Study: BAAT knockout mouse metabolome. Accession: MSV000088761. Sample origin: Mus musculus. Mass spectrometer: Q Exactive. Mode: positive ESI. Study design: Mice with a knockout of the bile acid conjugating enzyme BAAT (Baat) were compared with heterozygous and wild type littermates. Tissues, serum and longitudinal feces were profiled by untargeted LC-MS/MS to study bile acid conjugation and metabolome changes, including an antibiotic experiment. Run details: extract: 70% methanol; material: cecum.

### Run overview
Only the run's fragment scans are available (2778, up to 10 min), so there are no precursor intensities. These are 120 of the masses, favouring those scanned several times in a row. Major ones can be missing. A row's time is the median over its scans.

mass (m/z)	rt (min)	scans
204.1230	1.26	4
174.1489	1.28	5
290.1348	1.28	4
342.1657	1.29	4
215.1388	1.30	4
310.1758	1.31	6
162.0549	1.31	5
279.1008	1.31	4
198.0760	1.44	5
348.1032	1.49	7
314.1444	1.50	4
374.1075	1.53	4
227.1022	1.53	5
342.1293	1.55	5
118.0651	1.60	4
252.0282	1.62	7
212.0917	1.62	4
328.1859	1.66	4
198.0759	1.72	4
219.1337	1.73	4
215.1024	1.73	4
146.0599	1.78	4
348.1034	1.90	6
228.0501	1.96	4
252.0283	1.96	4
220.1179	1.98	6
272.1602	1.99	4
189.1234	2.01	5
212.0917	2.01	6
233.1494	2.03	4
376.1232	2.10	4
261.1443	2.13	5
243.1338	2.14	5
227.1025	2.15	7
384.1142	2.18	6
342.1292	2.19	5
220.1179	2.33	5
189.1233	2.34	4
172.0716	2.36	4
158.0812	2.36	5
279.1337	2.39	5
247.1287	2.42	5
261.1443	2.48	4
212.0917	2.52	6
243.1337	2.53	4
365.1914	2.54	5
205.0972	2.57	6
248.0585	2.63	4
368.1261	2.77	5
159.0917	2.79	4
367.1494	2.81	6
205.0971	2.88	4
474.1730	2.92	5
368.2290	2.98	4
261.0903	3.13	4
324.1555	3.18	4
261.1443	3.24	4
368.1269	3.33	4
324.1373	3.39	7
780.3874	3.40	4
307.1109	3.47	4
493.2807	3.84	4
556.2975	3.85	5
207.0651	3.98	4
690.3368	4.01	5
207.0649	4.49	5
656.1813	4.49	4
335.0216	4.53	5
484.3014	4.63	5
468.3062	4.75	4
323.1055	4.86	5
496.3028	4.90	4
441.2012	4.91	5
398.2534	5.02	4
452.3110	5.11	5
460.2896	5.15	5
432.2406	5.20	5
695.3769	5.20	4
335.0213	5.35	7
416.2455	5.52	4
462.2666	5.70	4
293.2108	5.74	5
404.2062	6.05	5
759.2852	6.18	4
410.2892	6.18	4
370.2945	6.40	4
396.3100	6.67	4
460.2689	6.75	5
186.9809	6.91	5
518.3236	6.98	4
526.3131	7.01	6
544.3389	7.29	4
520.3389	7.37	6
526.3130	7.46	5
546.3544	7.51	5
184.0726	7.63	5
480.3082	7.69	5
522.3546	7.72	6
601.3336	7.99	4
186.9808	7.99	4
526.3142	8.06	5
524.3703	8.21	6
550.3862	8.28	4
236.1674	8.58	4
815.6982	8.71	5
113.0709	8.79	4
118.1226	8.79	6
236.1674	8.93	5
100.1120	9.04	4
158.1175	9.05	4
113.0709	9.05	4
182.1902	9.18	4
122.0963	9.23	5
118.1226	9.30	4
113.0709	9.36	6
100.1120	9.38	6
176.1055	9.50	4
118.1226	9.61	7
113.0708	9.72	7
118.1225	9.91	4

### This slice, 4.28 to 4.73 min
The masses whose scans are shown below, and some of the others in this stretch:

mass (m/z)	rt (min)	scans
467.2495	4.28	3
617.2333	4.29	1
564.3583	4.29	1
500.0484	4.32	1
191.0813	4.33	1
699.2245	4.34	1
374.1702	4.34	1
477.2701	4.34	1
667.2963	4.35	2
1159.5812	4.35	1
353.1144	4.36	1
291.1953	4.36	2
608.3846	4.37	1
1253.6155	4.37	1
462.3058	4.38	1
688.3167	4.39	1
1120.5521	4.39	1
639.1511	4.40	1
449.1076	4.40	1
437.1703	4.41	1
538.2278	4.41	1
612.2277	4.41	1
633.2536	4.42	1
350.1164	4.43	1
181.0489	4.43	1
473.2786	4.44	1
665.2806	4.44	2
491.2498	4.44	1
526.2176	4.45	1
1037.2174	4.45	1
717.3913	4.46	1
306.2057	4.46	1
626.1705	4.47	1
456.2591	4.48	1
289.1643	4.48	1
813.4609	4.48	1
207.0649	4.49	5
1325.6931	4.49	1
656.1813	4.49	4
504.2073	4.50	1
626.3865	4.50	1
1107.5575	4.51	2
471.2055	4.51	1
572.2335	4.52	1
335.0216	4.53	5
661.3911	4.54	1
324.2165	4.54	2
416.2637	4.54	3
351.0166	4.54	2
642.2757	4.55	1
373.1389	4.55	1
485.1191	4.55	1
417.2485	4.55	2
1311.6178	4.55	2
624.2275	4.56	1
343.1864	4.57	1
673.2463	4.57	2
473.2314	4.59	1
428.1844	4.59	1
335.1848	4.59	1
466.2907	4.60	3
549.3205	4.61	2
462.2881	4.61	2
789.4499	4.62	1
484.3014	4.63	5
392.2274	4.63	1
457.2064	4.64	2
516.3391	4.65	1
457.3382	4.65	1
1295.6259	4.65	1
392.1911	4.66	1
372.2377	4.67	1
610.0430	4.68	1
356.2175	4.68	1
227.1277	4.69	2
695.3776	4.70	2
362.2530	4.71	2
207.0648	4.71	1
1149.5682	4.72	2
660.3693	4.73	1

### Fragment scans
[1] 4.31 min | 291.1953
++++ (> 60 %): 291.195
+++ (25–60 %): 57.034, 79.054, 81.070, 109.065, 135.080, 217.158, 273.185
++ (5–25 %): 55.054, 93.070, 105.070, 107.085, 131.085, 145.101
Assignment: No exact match. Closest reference: FA 18:4;O ([M+H]+ 293.2111), shifted by -2.0157 (-H2). Formula C18H26O3, [M+H]+. The link is tentative.
Fragment ions:
55.054: C4H7+
79.054: C6H7+
81.070: C6H9+
93.070: C7H9+ (loss of C11H18O3)
105.070: C8H9+ (loss of C10H18O3)
107.085: C8H11+ (loss of C10H16O3)
109.065: C7H9O+ (loss of C11H18O2)
131.085: C10H11+ (loss of C8H16O3)
135.080: C9H11O+ (loss of C9H16O2)
145.101: C11H13+ (loss of C7H14O3)
273.185: C18H25O2+ (loss of H2O)
291.195: precursor

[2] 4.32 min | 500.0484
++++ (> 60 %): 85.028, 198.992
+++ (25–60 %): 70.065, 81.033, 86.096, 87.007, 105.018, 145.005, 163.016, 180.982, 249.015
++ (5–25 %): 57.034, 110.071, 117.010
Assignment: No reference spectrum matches. No formula scored well. Fragments with one fitting formula: 110.071 C5H8N3+, 105.018 C3H5O4+, 87.007 C3H3O3+, 86.096 C5H12N+, 85.028 C4H5O2+, 81.033 C5H5O+, 70.065 C4H8N+, 57.034 C3H5O+. Often a marker: 110.071 (histidine immonium), 86.096 (leucine or isoleucine immonium), 70.065 (proline immonium); isomers are possible.

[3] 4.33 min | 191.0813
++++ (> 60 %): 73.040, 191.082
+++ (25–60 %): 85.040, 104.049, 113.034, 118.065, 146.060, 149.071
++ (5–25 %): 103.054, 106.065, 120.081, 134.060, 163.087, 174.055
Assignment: C10H11N2O2+; most likely C10H10N2O2 as [M+H]+. No structure assigned.
Fragment ions:
73.040: C2H5N2O+ (loss of C8H6O)
85.040: C3H5N2O+ (loss of C7H6O)
103.054: C8H7+ (loss of C2H4N2O2)
104.049: C7H6N+ (loss of C3H5NO2)
106.065: C7H8N+ (loss of C3H3NO2)
113.034: C4H5N2O2+ (loss of C6H6)
118.065: C8H8N+ (loss of C2H3NO2)
120.081: C8H10N+ (loss of C2HNO2)
134.060: C8H8NO+ (loss of C2H3NO)
146.060: C9H8NO+ (loss of CH3NO)
149.071: C8H9N2O+ (loss of C2H2O)
163.087: C9H11N2O+ (loss of CO)
174.055: C10H8NO2+ (loss of NH3)
191.082: precursor

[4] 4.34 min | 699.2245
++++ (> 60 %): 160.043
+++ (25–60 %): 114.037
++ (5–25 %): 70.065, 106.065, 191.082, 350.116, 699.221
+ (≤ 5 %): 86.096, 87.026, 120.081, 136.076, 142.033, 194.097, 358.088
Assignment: Composition C32H39N6O8S2+; not identified further.
Fragment ions:
70.065: C4H8N+
86.096: C5H12N+
106.065: C7H8N+
114.037: C5H8NS+
160.043: C6H10NO2S+
191.082: C10H11N2O2+
699.221: precursor

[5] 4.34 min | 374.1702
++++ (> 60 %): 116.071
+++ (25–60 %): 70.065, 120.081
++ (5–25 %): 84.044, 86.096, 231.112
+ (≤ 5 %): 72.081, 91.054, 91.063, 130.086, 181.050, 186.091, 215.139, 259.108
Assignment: [M+H]+ of C19H23N3O5; a weak lead is O=C1CCC(C(=O)NC(Cc2ccccc2)C(=O)N2CCCC2C(=O)O)N1 or something close to it.
Fragment ions:
70.065: C4H8N+
84.044: C4H6NO+
86.096: C5H12N+
116.071: C5H10NO2+
120.081: C8H10N+
231.112: C13H15N2O2+ (loss of C6H9NO3)

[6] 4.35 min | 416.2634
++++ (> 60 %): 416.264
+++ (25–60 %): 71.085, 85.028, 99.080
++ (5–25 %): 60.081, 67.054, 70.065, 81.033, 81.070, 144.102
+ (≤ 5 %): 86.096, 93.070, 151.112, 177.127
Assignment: Tentatively the lipid CAR 14:2;O3 (C21H37NO7, [M+H]+).
Fragment ions:
60.081: C3H10N+
67.054: C5H7+
70.065: C4H8N+
71.085: C5H11+
81.033: C5H5O+
81.070: C6H9+
85.028: C4H5O2+
86.096: C5H12N+
93.070: C7H9+
99.080: C6H11O+
144.102: C7H14NO2+
151.112: C10H15O+
177.127: C12H17O+
416.264: precursor

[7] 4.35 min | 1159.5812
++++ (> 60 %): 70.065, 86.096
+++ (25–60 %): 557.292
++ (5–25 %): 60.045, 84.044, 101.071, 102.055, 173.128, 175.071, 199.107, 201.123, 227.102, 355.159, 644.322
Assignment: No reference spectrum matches. No formula scored well. Fragments with one fitting formula: 173.128 C8H17N2O2+, 102.055 C4H8NO2+, 101.071 C4H9N2O+, 86.096 C5H12N+, 84.044 C4H6NO+, 70.065 C4H8N+, 60.045 C2H6NO+. Often a marker: 86.096 (leucine or isoleucine immonium), 84.044 (glutamate or glutamine fragment), 70.065 (proline immonium); isomers are possible.

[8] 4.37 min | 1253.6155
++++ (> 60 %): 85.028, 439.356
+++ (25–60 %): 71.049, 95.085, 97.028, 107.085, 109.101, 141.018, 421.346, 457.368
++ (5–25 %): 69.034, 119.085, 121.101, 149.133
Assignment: [M+H]+ of C59H96O28; a weak lead is CC1OC(OC2C(OC3CCC4(C)C(CCC5(C)C4CC=C4C6CC(C)(CO)CCC6(C(=O)OC6OC(COC7OC(CO)C(O)C(O)C7O)C(O)C(O)C6OC6OC(CO)C(O)C(O)C6O)CCC45C)C3(C)CO)OCC(O)C2O)C(O)C(O)C1O or something close to it. Class: Prenol lipids.
Fragment ions:
69.034: C4H5O+
71.049: C4H7O+
85.028: C4H5O2+
95.085: C7H11+
97.028: C5H5O2+
107.085: C8H11+
109.101: C8H13+
119.085: C9H11+
121.101: C9H13+
141.018: C6H5O4+
149.133: C11H17+
421.346: C30H45O+
439.356: C30H47O2+
457.368: C30H49O3+

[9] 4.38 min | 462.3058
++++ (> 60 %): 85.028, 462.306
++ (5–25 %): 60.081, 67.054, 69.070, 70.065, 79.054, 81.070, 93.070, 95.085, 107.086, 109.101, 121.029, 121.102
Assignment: C23H44NO8+; most likely C23H43NO8 as [M+H]+. No structure assigned. Class: Fatty Acyls.
Fragment ions:
60.081: C3H10N+
67.054: C5H7+
69.070: C5H9+
70.065: C4H8N+
79.054: C6H7+
81.070: C6H9+
85.028: C4H5O2+
93.070: C7H9+
95.085: C7H11+
107.086: C8H11+
109.101: C8H13+
121.029: C7H5O2+
121.102: C9H13+
462.306: precursor

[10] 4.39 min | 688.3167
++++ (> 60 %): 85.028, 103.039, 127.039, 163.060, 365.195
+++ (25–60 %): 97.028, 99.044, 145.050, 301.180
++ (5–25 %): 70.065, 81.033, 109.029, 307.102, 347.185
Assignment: Ion formula probably C32H50NO15+.
Fragment ions:
81.033: C5H5O+
85.028: C4H5O2+
97.028: C5H5O2+
99.044: C5H7O2+
103.039: C4H7O3+
109.029: C6H5O2+
127.039: C6H7O3+
145.050: C6H9O4+
163.060: C6H11O5+
301.180: C19H25O3+
307.102: C12H19O9+
347.185: C20H27O5+
365.195: C20H29O6+

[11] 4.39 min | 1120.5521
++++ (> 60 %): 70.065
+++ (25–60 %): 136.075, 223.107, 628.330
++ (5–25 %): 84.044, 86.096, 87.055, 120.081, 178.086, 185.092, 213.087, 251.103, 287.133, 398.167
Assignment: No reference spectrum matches. No formula scored well. Fragments with one fitting formula: 136.075 C8H10NO+, 120.081 C8H10N+, 87.055 C3H7N2O+, 86.096 C5H12N+, 84.044 C4H6NO+, 70.065 C4H8N+. Often a marker: 136.075 (tyrosine immonium), 84.044 (glutamate or glutamine fragment), 70.065 (proline immonium); isomers are possible.

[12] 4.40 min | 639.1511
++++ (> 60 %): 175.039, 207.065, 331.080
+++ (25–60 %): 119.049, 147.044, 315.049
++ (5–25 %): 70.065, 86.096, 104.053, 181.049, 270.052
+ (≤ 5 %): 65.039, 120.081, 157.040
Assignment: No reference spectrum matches. Formula candidates: C23H31N2O19+, score 0.70. The first would be C23H30N2O19 as [M+H]+. Under C23H31N2O19+: fragments: 331.080 C17H15O7+, 315.049 C16H11O7+, 207.065 C11H11O4+, 181.049 C9H9O4+, 175.039 C10H7O3+, 157.040 C9H5N2O+, 147.044 C9H7O2+, 120.081 C8H10N+, 119.049 C8H7O+, 86.096 C5H12N+, 70.065 C4H8N+, 65.039 C5H5+.

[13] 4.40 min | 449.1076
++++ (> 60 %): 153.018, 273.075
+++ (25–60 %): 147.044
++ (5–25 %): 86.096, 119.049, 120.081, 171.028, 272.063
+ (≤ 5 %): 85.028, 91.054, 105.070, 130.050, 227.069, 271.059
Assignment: Composition C21H21O11+; not identified further. Class: Flavonoids.
Fragment ions:
85.028: C4H5O2+
119.049: C8H7O+
147.044: C9H7O2+
153.018: C7H5O4+
171.028: C7H7O5+
271.059: C15H11O5+ (loss of C6H10O6)
273.075: C15H13O5+ (loss of C6H8O6)

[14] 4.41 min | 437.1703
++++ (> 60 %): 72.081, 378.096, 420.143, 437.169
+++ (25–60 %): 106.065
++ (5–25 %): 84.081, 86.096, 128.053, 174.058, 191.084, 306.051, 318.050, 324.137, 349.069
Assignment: C24H25N2O6+; most likely C24H24N2O6 as [M+H]+. No structure assigned.
Fragment ions:
72.081: C4H10N+
84.081: C5H10N+
86.096: C5H12N+
106.065: C7H8N+
191.084: C15H11+
306.051: C18H10O5+•
349.069: C20H13O6+ (loss of C4H12N2)
378.096: C21H16NO6+ (loss of C3H9N)
420.143: C24H22NO6+ (loss of NH3)
437.169: precursor

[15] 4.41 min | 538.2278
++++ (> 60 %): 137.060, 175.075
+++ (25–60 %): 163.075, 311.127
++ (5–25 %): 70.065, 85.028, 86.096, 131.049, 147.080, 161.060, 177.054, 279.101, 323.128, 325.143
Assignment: [M+NH4]+ of C26H32O11; a weak lead is COc1cc(C2Oc3c(OC)cc(C=CCO)cc3C2COC2OC(CO)C(O)C(O)C2O)ccc1O or something close to it. Class: 2-arylbenzofuran flavonoids.
Fragment ions:
85.028: C4H5O2+
131.049: C9H7O+
137.060: C8H9O2+
147.080: C10H11O+
161.060: C10H9O2+
163.075: C10H11O2+
175.075: C11H11O2+
177.054: C10H9O3+
279.101: C18H15O3+
311.127: C19H19O4+
325.143: C20H21O4+

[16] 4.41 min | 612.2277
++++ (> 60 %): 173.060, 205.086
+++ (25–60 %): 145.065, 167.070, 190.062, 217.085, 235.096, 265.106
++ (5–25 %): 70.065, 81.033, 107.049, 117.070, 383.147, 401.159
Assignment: C28H38NO14+; most likely C28H34O14 as [M+NH4]+. No structure assigned. Class: Lignan glycosides.
Chance of each structure for C28H34O14 [M+NH4]+:
0.10 COc1cc(C2OCC3C(c4cc(OC)c(OC5OC(C(=O)O)C(O)C(O)C5O)c(OC)c4)OCC23)cc(OC)c1O (in silico)
0.90 none of these
Fragment ions:
81.033: C5H5O+
107.049: C7H7O+
117.070: C9H9+
145.065: C10H9O+
167.070: C9H11O3+
173.060: C11H9O2+
190.062: C11H10O3+•
205.086: C12H13O3+
217.085: C13H13O3+
235.096: C13H15O4+
265.106: C14H17O5+
383.147: C22H23O6+
401.159: C22H25O7+

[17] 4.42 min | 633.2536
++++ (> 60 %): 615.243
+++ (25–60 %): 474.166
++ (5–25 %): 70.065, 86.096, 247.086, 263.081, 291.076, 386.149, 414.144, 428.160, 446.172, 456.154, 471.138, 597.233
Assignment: C33H37N4O9+; most likely C33H36N4O9 as [M+H]+. No structure assigned.
Fragment ions:
70.065: C4H8N+
86.096: C5H12N+
247.086: C16H11N2O+
263.081: C16H11N2O2+
291.076: C17H11N2O3+
386.149: C23H20N3O3+
414.144: C24H20N3O4+
428.160: C25H22N3O4+
456.154: C26H22N3O5+ (loss of C7H15NO4)
471.138: C23H23N2O9+ (loss of C10H14N2)
474.166: C26H24N3O6+ (loss of C7H13NO3)
597.233: C33H33N4O7+ (loss of 2 H2O)
615.243: C33H35N4O8+ (loss of H2O)

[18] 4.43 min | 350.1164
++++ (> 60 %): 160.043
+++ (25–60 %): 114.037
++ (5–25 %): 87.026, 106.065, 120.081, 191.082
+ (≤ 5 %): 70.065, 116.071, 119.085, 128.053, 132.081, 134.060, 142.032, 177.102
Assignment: C16H20N3O4S+; most likely C16H19N3O4S as [M+H]+. No structure assigned.
Fragment ions:
87.026: C4H7S+
106.065: C7H8N+
114.037: C5H8NS+
120.081: C8H10N+
160.043: C6H10NO2S+ (loss of C10H10N2O2)
177.102: C10H13N2O+ (loss of C6H7NO3S)
191.082: C10H11N2O2+ (loss of C6H9NO2S)

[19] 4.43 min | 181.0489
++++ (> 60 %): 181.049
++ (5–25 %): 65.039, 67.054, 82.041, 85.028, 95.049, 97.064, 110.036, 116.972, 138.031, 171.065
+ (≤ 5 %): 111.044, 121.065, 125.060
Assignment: [M+H-H2O]+ of C9H10O5, probably Syringic acid, COc1cc(C(=O)O)cc(OC)c1O. Class: Benzene and substituted derivatives.
Chance of each structure for C9H10O5 [M+H-H2O]+:
0.72 Syringic acid, COc1cc(C(=O)O)cc(OC)c1O
0.05 3-Hydroxy-4,5-dimethoxybenzoic acid, COc1cc(C(=O)O)cc(O)c1OC
0.23 none of these
Fragment ions:
65.039: C5H5+ (loss of C4H4O4)
67.054: C5H7+ (loss of C4H2O4)
85.028: C4H5O2+ (loss of C5H4O2)
95.049: C6H7O+ (loss of C3H2O3)
97.064: C6H9O+ (loss of C3O3)
110.036: C6H6O2+•
111.044: C6H7O2+ (loss of C3H2O2)
125.060: C7H9O2+ (loss of C2O2)
138.031: C7H6O3+•
181.049: precursor

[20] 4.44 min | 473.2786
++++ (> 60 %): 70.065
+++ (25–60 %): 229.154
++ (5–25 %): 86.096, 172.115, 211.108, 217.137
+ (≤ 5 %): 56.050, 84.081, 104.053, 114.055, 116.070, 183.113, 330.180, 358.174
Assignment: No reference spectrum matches. Formula candidates: C22H41N4O5S+, score 0.45. Fragments with one fitting formula: 86.096 C5H12N+, 70.065 C4H8N+. Often a marker: 70.065 (proline immonium); isomers are possible.

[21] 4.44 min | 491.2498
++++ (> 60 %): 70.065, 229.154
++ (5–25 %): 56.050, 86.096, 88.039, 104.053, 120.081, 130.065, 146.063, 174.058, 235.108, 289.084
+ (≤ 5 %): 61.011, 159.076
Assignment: C24H35N4O7+; most likely C24H34N4O7 as [M+H]+. No structure assigned.
Chance of each structure for C24H34N4O7 [M+H]+:
0.06 CCC(C)C(NC(=O)C1CCCN1C(=O)C(Cc1ccccc1)NC(=O)C(N)CC(=O)O)C(=O)O (in silico)
0.04 CC(C)CC(NC(=O)C1CCCN1C(=O)C(Cc1ccccc1)NC(=O)C(N)CC(=O)O)C(=O)O (in silico)
0.90 none of these
Fragment ions:
56.050: C3H6N+
70.065: C4H8N+
86.096: C5H12N+
88.039: C3H6NO2+
120.081: C8H10N+
130.065: C9H8N+
159.076: C6H11N2O3+
229.154: C11H21N2O3+
235.108: C12H15N2O3+

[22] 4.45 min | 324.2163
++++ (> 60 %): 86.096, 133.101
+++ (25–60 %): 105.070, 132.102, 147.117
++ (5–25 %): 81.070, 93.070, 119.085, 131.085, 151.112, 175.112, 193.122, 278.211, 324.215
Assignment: [M+H]+ of JA-L-Ile (C18H29NO4); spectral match. CCC=CCC1C(=O)CCC1CC(=O)NC(C(=O)O)C(C)CC Isomers are not excluded. Belongs to Organic acids and derivatives / Carboxylic acids and derivatives.
Fragment ions:
81.070: C6H9+
86.096: C5H12N+
93.070: C7H9+
105.070: C8H9+
119.085: C9H11+
131.085: C10H11+ (loss of C8H19NO4)
132.102: C6H14NO2+ (loss of C12H16O2)
133.101: C10H13+ (loss of C8H17NO4)
147.117: C11H15+ (loss of C7H15NO4)
151.112: C10H15O+ (loss of C8H15NO3)
175.112: C12H15O+ (loss of C6H15NO3)
193.122: C12H17O2+ (loss of C6H13NO2)
278.211: C17H28NO2+ (loss of CH2O2)
324.215: precursor

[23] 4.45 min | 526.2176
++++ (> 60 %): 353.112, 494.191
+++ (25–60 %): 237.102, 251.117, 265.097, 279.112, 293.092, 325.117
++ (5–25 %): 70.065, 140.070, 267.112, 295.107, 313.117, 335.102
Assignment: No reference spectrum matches. Formula candidates: C27H32N3O8+, score 0.38. Losses from the precursor: CH4O to 494.191. Fragments with one fitting formula: 140.070 C7H10NO2+, 70.065 C4H8N+. Often a marker: 70.065 (proline immonium); isomers are possible.

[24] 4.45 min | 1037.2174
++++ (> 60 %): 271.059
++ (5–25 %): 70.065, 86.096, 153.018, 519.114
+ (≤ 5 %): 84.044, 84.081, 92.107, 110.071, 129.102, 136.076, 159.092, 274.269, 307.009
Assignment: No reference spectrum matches. No formula scored well. Fragments with one fitting formula: 86.096 C5H12N+, 70.065 C4H8N+. Often a marker: 70.065 (proline immonium); isomers are possible.

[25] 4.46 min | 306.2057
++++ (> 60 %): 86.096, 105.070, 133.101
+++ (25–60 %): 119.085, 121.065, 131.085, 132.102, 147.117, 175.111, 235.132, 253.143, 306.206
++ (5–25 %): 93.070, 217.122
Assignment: Elutes with scan 22, and the two masses fit one molecule, C18H29NO4, as [M+H]+ there and [M+H-H2O]+ here. That would make the ion C18H28NO3+.
Fragment ions:
86.096: C5H12N+
93.070: C7H9+
105.070: C8H9+
119.085: C9H11+ (loss of C9H17NO3)
121.065: C8H9O+ (loss of C10H19NO2)
131.085: C10H11+ (loss of C8H17NO3)
132.102: C6H14NO2+ (loss of C12H14O)
133.101: C10H13+ (loss of C8H15NO3)
147.117: C11H15+ (loss of C7H13NO3)
175.111: C12H15O+ (loss of C6H13NO2)
217.122: C14H17O2+ (loss of C4H11NO)
235.132: C14H19O3+ (loss of C4H9N)
306.206: precursor

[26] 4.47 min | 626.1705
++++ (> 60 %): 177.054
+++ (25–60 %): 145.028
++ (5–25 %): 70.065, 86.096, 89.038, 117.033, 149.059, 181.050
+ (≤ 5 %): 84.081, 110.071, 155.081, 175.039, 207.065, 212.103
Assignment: Composition C27H32NO16+; not identified further.
Fragment ions:
89.038: C7H5+
117.033: C8H5O+
145.028: C9H5O2+
149.059: C9H9O2+
177.054: C10H9O3+
181.050: C9H9O4+

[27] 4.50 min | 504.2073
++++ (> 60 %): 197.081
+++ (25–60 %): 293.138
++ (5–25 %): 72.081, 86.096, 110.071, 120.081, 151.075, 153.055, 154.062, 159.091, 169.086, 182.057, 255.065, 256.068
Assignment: C22H34NO12+; most likely C22H30O12 as [M+NH4]+. No structure assigned. This scan alone may not settle the call.
Fragment ions:
151.075: C9H11O2+
153.055: C8H9O3+
169.086: C9H13O3+
197.081: C10H13O4+
255.065: C15H11O4+
293.138: C16H21O5+

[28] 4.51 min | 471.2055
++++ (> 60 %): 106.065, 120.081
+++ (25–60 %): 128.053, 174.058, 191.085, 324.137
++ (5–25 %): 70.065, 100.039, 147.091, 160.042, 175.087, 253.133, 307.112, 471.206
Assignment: C24H31N4O4S+; most likely C24H30N4O4S as [M+H]+. No structure assigned. Class: Carboxylic acids and derivatives.
Chance of each structure for C24H30N4O4S [M+H]+:
0.21 CC1(C)SC(CNC(=O)C(NC(=O)C(N)Cc2ccccc2)c2ccccc2)NC1C(=O)O (in silico)
0.79 none of these
Fragment ions:
70.065: C4H8N+
100.039: C4H6NO2+
106.065: C7H8N+
120.081: C8H10N+
128.053: C6H10NS+
147.091: C9H11N2+
160.042: C6H10NO2S+
174.058: C7H12NO2S+
175.087: C10H11N2O+
471.206: precursor

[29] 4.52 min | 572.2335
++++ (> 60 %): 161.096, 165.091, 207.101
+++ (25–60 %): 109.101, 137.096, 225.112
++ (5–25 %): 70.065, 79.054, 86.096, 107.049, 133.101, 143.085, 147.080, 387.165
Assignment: Composition C26H38NO13+; not identified further.
Fragment ions:
79.054: C6H7+
107.049: C7H7O+
109.101: C8H13+
133.101: C10H13+
137.096: C9H13O+
143.085: C11H11+
147.080: C10H11O+
161.096: C11H13O+
165.091: C10H13O2+
207.101: C12H15O3+
225.112: C12H17O4+
387.165: C18H27O9+ (loss of C8H11NO4)

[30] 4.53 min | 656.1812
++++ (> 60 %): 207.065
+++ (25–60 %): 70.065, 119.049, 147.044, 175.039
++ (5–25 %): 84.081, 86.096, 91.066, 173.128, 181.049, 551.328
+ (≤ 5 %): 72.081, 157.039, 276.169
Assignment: Composition C28H34NO17+; not identified further.
Fragment ions:
119.049: C8H7O+
147.044: C9H7O2+
175.039: C10H7O3+
181.049: C9H9O4+
207.065: C11H11O4+

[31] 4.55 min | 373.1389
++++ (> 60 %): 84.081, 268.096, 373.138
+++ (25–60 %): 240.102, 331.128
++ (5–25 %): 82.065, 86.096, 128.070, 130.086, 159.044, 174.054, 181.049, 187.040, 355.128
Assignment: Ion formula probably C19H21N2O6+.
Fragment ions:
82.065: C5H8N+
84.081: C5H10N+
86.096: C5H12N+
128.070: C6H10NO2+
130.086: C6H12NO2+
159.044: C10H7O2+
174.054: C10H8NO2+ (loss of C9H13NO4)
181.049: C9H9O4+ (loss of C10H12N2O2)
187.040: C11H7O3+ (loss of C8H14N2O3)
240.102: C15H14NO2+ (loss of C4H7NO4)
268.096: C16H14NO3+ (loss of C3H7NO3)
331.128: C17H19N2O5+ (loss of C2H2O)
355.128: C19H19N2O5+ (loss of H2O)
373.138: precursor

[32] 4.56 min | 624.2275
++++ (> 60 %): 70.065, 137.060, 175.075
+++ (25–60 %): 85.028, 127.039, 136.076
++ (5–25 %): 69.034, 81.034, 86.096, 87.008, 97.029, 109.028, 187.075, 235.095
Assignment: Composition C29H38NO14+; not identified further. Class: Lignan glycosides.
Fragment ions:
69.034: C4H5O+
81.034: C5H5O+
85.028: C4H5O2+
87.008: C3H3O3+
97.029: C5H5O2+
109.028: C6H5O2+
127.039: C6H7O3+
137.060: C8H9O2+
175.075: C11H11O2+
187.075: C12H11O2+

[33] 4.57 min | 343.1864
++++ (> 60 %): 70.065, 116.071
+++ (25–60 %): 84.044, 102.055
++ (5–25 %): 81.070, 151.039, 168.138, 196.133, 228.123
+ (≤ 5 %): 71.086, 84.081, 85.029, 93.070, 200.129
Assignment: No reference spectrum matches. Formula candidates: C16H27N2O6+, score 0.32. Fragments with one fitting formula: 168.138 C10H18NO+, 116.071 C5H10NO2+, 102.055 C4H8NO2+, 84.044 C4H6NO+, 81.070 C6H9+, 70.065 C4H8N+. Often a marker: 84.044 (glutamate or glutamine fragment), 70.065 (proline immonium); isomers are possible.

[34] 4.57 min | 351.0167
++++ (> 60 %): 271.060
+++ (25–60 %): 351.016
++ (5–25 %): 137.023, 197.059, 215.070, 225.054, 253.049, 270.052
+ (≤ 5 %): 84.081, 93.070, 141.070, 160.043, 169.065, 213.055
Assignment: C15H11O8S+; most likely C15H10O8S as [M+H]+. No structure assigned.
Fragment ions:
137.023: C7H5O3+
197.059: C13H9O2+ (loss of C2H2O6S)
213.055: C13H9O3+ (loss of C2H2O5S)
215.070: C13H11O3+ (loss of C2O5S)
225.054: C14H9O3+ (loss of CH2O5S)
253.049: C15H9O4+ (loss of H2O4S)
271.060: C15H11O5+ (loss of SO3)
351.016: precursor

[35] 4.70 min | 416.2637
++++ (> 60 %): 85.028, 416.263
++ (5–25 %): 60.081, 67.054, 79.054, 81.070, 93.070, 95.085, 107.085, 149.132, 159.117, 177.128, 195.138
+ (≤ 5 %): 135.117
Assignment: Composition C21H38NO7+; not identified further. Class: Fatty Acyls.
Fragment ions:
60.081: C3H10N+
67.054: C5H7+
79.054: C6H7+
81.070: C6H9+
85.028: C4H5O2+
93.070: C7H9+
95.085: C7H11+
107.085: C8H11+
135.117: C10H15+
149.132: C11H17+
159.117: C12H15+
177.128: C12H17O+
195.138: C12H19O2+
416.263: precursor

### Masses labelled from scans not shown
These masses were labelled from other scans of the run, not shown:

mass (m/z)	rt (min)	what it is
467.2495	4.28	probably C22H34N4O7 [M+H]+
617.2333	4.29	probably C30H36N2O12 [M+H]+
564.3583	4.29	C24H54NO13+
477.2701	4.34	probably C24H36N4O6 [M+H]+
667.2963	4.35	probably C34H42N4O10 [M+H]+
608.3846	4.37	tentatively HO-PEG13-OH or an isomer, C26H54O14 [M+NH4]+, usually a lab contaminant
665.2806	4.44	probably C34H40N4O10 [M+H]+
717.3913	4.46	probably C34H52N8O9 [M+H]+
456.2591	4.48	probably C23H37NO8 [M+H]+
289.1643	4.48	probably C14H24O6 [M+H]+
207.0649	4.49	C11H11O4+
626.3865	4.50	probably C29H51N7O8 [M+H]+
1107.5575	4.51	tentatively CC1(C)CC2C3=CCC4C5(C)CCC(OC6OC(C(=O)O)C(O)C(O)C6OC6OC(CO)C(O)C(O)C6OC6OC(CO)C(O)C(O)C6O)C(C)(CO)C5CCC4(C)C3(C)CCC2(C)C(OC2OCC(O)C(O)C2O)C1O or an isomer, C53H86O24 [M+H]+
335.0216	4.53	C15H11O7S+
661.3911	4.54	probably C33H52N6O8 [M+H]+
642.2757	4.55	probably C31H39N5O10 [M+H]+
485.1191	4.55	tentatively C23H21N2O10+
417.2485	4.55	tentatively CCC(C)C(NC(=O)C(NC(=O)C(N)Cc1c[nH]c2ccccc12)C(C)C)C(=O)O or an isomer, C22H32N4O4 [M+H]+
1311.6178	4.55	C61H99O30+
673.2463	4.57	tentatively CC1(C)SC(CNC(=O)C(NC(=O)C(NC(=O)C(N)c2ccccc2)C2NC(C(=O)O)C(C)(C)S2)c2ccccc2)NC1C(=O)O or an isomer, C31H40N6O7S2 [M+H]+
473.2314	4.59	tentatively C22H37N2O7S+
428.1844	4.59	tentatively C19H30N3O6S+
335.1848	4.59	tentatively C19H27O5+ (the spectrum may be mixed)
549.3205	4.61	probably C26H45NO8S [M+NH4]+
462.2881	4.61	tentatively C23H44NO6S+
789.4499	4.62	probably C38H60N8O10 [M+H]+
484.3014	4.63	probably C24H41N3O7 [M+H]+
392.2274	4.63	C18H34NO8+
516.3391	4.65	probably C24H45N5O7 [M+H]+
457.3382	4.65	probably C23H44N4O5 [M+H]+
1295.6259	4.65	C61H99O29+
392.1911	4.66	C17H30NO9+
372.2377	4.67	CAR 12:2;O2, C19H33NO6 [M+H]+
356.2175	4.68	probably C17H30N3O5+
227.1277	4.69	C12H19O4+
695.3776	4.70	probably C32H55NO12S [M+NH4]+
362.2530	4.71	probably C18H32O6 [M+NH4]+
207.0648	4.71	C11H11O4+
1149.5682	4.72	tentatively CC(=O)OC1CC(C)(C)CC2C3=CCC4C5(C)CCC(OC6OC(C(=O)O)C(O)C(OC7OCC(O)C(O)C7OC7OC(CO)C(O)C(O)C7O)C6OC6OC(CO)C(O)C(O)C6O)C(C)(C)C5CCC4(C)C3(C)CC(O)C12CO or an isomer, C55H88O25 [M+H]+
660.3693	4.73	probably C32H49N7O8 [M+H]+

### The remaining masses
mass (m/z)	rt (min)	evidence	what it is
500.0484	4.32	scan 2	unknown
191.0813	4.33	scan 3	probably C10H10N2O2 [M+H]+
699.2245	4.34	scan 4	C32H39N6O8S2+
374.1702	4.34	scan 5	tentatively O=C1CCC(C(=O)NC(Cc2ccccc2)C(=O)N2CCCC2C(=O)O)N1 or an isomer, C19H23N3O5 [M+H]+
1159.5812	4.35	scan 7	unknown
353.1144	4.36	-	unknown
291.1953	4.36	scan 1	probably C18H26O3 [M+H]+
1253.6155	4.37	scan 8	tentatively CC1OC(OC2C(OC3CCC4(C)C(CCC5(C)C4CC=C4C6CC(C)(CO)CCC6(C(=O)OC6OC(COC7OC(CO)C(O)C(O)C7O)C(O)C(O)C6OC6OC(CO)C(O)C(O)C6O)CCC45C)C3(C)CO)OCC(O)C2O)C(O)C(O)C1O or an isomer, C59H96O28 [M+H]+
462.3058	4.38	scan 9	probably C23H43NO8 [M+H]+
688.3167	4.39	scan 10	tentatively C32H50NO15+
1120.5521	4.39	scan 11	unknown
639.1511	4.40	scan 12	unknown
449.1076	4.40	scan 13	C21H21O11+
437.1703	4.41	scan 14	probably C24H24N2O6 [M+H]+
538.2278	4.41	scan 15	tentatively COc1cc(C2Oc3c(OC)cc(C=CCO)cc3C2COC2OC(CO)C(O)C(O)C2O)ccc1O or an isomer, C26H32O11 [M+NH4]+
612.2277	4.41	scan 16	probably C28H34O14 [M+NH4]+
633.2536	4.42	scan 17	probably C33H36N4O9 [M+H]+
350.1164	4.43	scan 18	probably C16H19N3O4S [M+H]+
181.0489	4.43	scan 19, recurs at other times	likely Syringic acid, C9H10O5 [M+H-H2O]+ (perhaps background, or a peak's tail)
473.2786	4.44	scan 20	unknown
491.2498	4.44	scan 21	probably C24H34N4O7 [M+H]+
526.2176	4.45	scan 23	unknown
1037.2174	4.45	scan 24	unknown
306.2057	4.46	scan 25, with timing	probably [M+H-H2O]+ of the molecule that gives 324.2165 (putatively JA-L-Ile or an isomer)
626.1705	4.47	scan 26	C27H32NO16+
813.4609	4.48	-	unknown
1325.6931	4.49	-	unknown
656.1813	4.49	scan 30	C28H34NO17+
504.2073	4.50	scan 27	probably C22H30O12 [M+NH4]+
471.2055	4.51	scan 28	probably C24H30N4O4S [M+H]+
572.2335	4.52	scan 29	C26H38NO13+
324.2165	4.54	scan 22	putatively JA-L-Ile or an isomer, C18H29NO4 [M+H]+
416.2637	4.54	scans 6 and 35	tentatively CAR 14:2;O3, C21H37NO7 [M+H]+
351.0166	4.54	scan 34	probably C15H10O8S [M+H]+
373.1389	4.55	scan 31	tentatively C19H21N2O6+
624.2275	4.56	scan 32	C29H38NO14+
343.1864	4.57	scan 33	unknown
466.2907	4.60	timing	probably [M+H-H2O]+ of the molecule that gives 484.3014 (C24H41N3O7)
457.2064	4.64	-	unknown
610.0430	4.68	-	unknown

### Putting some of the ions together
- At 4.54 min, 2 masses probably come from one molecule, putatively JA-L-Ile or an isomer (C18H29NO4): 324.2165 [M+H]+ and 306.2057 [M+H-H2O]+.
- At 4.63 min, 2 masses probably come from one molecule, C24H41N3O7: 484.3014 [M+H]+ and 466.2907 [M+H-H2O]+.